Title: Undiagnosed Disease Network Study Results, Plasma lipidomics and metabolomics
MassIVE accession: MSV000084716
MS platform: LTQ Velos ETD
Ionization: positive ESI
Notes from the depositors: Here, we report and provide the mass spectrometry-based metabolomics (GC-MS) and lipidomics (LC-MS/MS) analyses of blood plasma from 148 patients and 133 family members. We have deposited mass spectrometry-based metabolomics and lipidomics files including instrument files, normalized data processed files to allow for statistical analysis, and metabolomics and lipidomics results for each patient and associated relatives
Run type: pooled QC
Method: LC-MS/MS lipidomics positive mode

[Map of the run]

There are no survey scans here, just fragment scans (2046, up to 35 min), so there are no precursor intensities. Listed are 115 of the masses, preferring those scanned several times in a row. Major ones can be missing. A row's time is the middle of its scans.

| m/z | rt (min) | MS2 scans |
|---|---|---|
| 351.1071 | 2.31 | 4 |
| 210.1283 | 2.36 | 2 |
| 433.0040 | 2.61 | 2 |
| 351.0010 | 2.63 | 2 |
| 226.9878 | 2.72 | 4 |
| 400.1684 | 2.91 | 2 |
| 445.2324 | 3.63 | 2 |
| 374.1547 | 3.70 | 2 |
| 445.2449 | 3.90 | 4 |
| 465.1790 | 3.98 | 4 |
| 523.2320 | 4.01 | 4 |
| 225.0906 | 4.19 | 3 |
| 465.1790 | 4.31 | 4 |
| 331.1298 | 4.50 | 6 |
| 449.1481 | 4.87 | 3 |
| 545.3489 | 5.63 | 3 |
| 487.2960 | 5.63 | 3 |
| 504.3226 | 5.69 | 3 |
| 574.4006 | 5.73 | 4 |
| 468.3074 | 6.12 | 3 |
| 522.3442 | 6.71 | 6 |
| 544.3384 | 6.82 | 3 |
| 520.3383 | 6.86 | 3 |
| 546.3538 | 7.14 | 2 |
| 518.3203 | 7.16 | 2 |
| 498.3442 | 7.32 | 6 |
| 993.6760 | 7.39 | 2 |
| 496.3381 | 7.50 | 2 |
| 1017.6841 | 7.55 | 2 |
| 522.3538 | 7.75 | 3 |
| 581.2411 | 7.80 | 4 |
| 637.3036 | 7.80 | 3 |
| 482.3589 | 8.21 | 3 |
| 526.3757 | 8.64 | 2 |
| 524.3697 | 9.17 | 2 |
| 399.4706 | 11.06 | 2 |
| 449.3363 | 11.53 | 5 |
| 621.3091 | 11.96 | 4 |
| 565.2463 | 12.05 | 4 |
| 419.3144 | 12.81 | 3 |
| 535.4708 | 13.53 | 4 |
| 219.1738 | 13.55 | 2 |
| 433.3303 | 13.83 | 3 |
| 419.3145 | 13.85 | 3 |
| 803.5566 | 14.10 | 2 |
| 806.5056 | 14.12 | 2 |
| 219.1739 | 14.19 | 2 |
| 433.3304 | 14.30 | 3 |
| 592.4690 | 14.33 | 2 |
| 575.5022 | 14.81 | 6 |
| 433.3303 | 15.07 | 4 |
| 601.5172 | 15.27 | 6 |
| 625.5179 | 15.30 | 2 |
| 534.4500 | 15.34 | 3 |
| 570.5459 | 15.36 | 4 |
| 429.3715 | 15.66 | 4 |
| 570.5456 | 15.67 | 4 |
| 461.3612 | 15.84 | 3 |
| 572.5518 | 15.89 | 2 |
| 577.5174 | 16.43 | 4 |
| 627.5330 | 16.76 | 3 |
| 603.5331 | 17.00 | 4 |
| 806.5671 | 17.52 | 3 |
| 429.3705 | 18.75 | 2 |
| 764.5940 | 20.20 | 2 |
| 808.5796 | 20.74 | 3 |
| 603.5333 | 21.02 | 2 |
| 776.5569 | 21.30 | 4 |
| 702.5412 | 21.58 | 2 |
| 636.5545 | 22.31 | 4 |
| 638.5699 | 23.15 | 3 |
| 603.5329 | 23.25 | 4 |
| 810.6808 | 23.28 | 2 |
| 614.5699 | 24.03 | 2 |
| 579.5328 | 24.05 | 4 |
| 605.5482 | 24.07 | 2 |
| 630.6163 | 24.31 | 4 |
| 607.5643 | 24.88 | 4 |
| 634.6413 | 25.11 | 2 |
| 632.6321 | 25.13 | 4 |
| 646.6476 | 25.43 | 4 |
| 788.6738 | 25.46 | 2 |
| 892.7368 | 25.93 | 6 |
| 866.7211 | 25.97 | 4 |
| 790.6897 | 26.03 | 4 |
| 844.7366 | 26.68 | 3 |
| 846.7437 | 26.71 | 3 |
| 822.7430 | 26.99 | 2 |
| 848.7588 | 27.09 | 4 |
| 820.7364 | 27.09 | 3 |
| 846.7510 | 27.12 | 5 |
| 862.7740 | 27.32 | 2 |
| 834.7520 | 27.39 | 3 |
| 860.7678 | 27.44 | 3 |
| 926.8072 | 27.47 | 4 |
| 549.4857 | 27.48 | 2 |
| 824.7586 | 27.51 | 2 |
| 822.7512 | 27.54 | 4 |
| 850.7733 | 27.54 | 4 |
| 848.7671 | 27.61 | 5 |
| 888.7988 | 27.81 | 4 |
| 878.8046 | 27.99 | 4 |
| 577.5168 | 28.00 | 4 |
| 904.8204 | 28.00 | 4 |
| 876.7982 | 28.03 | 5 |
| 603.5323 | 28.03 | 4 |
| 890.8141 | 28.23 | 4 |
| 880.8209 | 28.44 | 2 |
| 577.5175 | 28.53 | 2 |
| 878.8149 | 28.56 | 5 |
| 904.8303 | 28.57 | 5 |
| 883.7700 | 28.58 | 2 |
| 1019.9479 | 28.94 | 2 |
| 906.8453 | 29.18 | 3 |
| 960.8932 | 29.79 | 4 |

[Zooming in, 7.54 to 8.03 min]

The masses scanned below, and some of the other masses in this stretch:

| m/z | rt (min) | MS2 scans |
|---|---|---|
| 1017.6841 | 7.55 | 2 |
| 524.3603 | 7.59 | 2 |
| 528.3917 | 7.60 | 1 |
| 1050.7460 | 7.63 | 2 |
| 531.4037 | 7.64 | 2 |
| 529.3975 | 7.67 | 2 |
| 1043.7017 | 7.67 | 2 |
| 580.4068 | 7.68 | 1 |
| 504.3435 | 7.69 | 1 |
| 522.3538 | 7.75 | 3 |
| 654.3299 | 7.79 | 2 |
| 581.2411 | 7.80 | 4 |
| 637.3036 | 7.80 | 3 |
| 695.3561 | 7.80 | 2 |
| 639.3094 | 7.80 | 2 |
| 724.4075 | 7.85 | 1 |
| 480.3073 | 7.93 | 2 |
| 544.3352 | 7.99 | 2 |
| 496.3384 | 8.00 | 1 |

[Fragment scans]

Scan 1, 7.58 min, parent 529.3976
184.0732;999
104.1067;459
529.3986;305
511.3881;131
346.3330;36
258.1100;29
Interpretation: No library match. Candidate ion formulas, none certain: C32H53N2O4+ 0.83. The first would be C32H52N2O4 as [M+H]+. If C32H53N2O4+: fragment formulas: 511.3881 C32H51N2O3+, 104.1067 C5H14NO+. Precursor loses H2O to 511.3881.

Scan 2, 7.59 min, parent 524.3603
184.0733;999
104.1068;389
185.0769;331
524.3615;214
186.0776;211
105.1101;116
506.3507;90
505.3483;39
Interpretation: Tentative composition C26H53NO7P+. Estimated probability 0.89. Likely class: Glycerophospholipids. The selected precursor is its M+2 isotope peak.

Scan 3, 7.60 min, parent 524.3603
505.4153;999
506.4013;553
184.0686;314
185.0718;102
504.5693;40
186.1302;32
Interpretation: The ion is C26H53NO7P+. The selected precursor is its M+2 isotope peak.

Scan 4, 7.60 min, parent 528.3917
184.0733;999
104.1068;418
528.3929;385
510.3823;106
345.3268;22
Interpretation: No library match. No formula scored well. Precursor loses H2O to 510.3823. Low-mass fragments fit 104.1068 C5H14NO+. Often a marker: 104.1068 (choline); isomers are possible.

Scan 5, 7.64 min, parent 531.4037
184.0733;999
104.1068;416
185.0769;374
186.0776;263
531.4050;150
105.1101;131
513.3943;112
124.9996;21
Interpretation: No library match. No formula scored well. Precursor loses H2O to 513.3943. Low-mass fragments fit 104.1068 C5H14NO+. Often a marker: 104.1068 (choline); isomers are possible.

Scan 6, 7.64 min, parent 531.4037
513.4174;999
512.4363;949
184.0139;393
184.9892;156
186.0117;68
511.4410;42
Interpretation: Tentative composition C33H55O5+. This scan alone may not settle the call. Some main peaks are unassigned, so the spectrum may be mixed.

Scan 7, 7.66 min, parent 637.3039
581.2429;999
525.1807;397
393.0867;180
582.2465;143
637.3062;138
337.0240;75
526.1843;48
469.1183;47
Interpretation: Tentative composition C33H51O8P2+. Estimated probability 0.58.
Chance of each structure for C33H50O8P2 [M+H]+: CC(C)(C)c1ccc(OP2(=O)OCC3(CO2)COP(=O)(Oc2ccc(C(C)(C)C)cc2C(C)(C)C)OC3)c(C(C)(C)C)c1: 0.47 | other: 0.53
Peak formulas, by exact mass: 637.3062: C33H51O8P2+ precursor | 581.2429: C29H43O8P2+ (C4H8 lost) | 525.1807: C25H35O8P2+ | 469.1183: C21H27O8P2+ | 393.0867: C15H23O8P2+ | 337.0240: C11H15O8P2+

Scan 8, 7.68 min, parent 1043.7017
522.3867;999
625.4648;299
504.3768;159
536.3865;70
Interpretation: The ion is C52H105N2O14P2+. This scan alone may not settle the call. Some main peaks are unassigned, so the spectrum may be mixed.

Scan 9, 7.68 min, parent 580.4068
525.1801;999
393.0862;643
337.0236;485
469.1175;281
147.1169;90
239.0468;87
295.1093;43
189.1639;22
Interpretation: Tentative composition C28H59N3O7P+. This scan alone may not settle the call. Some main peaks are unassigned, so the spectrum may be mixed.

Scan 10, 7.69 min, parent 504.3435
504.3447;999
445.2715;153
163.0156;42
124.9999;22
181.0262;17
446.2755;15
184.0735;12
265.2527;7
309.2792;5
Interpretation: The ion is C26H51NO6P+. Estimated probability 0.98. Likely class: Glycerophospholipids.
Peak formulas, by exact mass: 504.3447: C26H51NO6P+ precursor | 445.2715: C23H42O6P+ (C3H9N lost) | 265.2527: C18H33O+ | 184.0735: C5H15NO4P+ | 181.0262: C5H10O5P+ | 163.0156: C5H8O4P+ | 124.9999: C2H6O4P+

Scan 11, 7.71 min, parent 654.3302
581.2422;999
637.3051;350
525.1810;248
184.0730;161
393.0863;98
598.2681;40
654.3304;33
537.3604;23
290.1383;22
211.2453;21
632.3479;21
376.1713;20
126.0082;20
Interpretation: Tentative composition C33H54NO8P2+. Estimated probability 0.58.
Chance of each structure for C33H50O8P2 [M+NH4]+: CC(C)(C)c1ccc(OP2(=O)OCC3(CO2)COP(=O)(Oc2ccc(C(C)(C)C)cc2C(C)(C)C)OC3)c(C(C)(C)C)c1: 0.33 | other: 0.67
Peak formulas, by exact mass: 654.3304: C33H54NO8P2+ precursor | 637.3051: C33H51O8P2+ (NH3 lost) | 598.2681: C29H46NO8P2+ (C4H8 lost) | 581.2422: C29H43O8P2+ (C4H11N lost) | 525.1810: C25H35O8P2+ | 393.0863: C15H23O8P2+ | 184.0730: C5H15NO4P+

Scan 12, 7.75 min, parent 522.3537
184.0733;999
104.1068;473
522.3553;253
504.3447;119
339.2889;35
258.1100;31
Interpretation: LPC 18:1, C26H52NO7P, [M+H]+; lysophosphatidylcholine by its class-specific fragments.
Peak formulas, by exact mass: 522.3553: C26H53NO7P+ precursor | 504.3447: C26H51NO6P+ (H2O lost) | 184.0733: C5H15NO4P+ | 104.1068: C5H14NO+

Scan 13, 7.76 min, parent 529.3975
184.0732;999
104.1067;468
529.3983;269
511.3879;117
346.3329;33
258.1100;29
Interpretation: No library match. Candidate ion formulas, none certain: C25H58N2O7P+ 0.09. Precursor loses H2O to 511.3879. Low-mass fragments fit 104.1067 C5H14NO+. Often a marker: 104.1067 (choline); isomers are possible.

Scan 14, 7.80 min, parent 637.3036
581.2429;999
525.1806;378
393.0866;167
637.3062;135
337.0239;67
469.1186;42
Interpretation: Tentative composition C33H51O8P2+. This ion alone may not settle the call. Estimated probability 0.74.
Peak formulas, by exact mass: 637.3062: C33H51O8P2+ precursor | 581.2429: C29H43O8P2+ (C4H8 lost) | 525.1806: C25H35O8P2+ | 469.1186: C21H27O8P2+ | 393.0866: C15H23O8P2+ | 337.0239: C11H15O8P2+

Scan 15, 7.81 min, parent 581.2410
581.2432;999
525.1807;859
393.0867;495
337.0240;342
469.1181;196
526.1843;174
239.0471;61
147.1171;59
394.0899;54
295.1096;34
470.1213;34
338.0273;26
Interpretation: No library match. Candidate ion formulas, none certain: C30H37N4O6S+ 0.09. Precursor loses C4H8 to 525.1807. Low-mass fragments fit 147.1171 C11H15+.

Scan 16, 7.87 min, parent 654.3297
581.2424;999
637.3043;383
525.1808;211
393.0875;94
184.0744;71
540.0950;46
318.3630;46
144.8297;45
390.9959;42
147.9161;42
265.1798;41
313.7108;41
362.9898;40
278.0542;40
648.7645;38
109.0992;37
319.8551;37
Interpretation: Tentative composition C33H54NO8P2+. Estimated probability 0.58.
Chance of each structure for C33H50O8P2 [M+NH4]+: CC(C)(C)c1ccc(OP2(=O)OCC3(CO2)COP(=O)(Oc2ccc(C(C)(C)C)cc2C(C)(C)C)OC3)c(C(C)(C)C)c1: 0.33 | other: 0.67
Peak formulas, by exact mass: 637.3043: C33H51O8P2+ (NH3 lost) | 581.2424: C29H43O8P2+ (C4H11N lost) | 525.1808: C25H35O8P2+ | 265.1798: C16H25O3+

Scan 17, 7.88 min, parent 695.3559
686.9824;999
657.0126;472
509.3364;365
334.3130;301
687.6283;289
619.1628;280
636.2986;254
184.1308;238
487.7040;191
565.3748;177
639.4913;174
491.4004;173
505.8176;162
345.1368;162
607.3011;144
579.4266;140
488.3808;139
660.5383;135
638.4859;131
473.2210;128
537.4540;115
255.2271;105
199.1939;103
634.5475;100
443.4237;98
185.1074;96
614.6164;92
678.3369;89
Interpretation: Tentative composition C35H57N2O8P2+. This ion alone may not settle the call. Some main peaks are unassigned, so the spectrum may be mixed.

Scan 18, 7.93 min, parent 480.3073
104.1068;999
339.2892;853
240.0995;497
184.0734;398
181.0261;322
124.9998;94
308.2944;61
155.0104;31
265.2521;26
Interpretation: The ion is C23H47NO7P+. Estimated probability 1.00. Likely class: Glycerophospholipids.
Peak formulas, by exact mass: 339.2892: C21H39O3+ | 308.2944: C20H38NO+ | 240.0995: C8H19NO5P+ | 184.0734: C5H15NO4P+ | 181.0261: C5H10O5P+ | 124.9998: C2H6O4P+ | 104.1068: C5H14NO+

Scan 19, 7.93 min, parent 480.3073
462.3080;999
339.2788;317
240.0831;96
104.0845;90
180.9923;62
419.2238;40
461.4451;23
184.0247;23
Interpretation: Tentative composition C23H47NO7P+. This scan alone may not settle the call. Some main peaks are unassigned, so the spectrum may be mixed.

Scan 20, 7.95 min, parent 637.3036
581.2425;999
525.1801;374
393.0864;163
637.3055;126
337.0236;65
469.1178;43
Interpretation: Tentative composition C33H51O8P2+. This ion alone may not settle the call. Estimated probability 0.76.
Peak formulas, by exact mass: 637.3055: C33H51O8P2+ precursor | 581.2425: C29H43O8P2+ (C4H8 lost) | 525.1801: C25H35O8P2+ | 469.1178: C21H27O8P2+ | 393.0864: C15H23O8P2+ | 337.0236: C11H15O8P2+

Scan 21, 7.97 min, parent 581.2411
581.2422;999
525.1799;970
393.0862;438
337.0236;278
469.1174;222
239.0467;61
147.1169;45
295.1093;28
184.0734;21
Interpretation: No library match. Candidate ion formulas, none certain: C29H43O8P2+ 0.32. Precursor loses C4H8 to 525.1799.

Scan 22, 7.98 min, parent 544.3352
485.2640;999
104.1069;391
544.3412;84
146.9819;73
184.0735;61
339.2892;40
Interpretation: LPC 18:1, C26H52NO7P, [M+Na]+ (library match). (lysophosphatidylcholine).
Peak formulas, by exact mass: 544.3412: C26H52NNaO7P+ precursor | 485.2640: C23H43NaO7P+ (C3H9N lost) | 339.2892: C21H39O3+ | 146.9819: C2H5NaO4P+ | 104.1069: C5H14NO+

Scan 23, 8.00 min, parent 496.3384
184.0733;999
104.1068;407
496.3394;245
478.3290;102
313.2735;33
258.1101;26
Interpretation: Level 3: LPC 16:0 | C24H50NO7P | [M+H]+.
Peak formulas, by exact mass: 496.3394: C24H51NO7P+ precursor | 478.3290: C24H49NO6P+ (H2O lost) | 184.0733: C5H15NO4P+ | 104.1068: C5H14NO+

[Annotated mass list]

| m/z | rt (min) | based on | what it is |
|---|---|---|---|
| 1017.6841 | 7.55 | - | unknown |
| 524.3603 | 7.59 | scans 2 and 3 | perhaps an isotope peak of C26H53NO7P+ |
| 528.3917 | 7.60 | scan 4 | unknown |
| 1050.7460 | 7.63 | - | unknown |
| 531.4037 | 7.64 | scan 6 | tentatively C33H55O5+ (the spectrum may be mixed) |
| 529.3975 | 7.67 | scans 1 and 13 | unknown |
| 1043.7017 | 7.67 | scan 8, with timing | probably [2M+H]+ of the molecule that gives 522.3538 (LPC 18:1) |
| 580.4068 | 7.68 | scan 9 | tentatively C28H59N3O7P+ (the spectrum may be mixed) |
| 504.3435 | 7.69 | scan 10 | C26H51NO6P+ |
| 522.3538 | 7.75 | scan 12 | LPC 18:1, C26H52NO7P [M+H]+ |
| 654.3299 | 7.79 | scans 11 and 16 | tentatively C33H54NO8P2+ |
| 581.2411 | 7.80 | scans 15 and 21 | unknown |
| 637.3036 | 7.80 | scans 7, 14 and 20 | tentatively C33H51O8P2+ |
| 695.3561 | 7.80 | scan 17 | tentatively C35H57N2O8P2+ (the spectrum may be mixed) |
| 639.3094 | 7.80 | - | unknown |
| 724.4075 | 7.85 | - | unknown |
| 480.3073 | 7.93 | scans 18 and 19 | C23H47NO7P+ |
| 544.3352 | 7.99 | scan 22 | putatively LPC 18:1, C26H52NO7P [M+Na]+ |
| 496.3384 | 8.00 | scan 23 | LPC 16:0, C24H50NO7P [M+H]+ |

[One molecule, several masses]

- At 7.75 min, 2 masses probably come from one molecule, LPC 18:1 (C26H52NO7P): 522.3538 [M+H]+ and 1043.7017 [2M+H]+.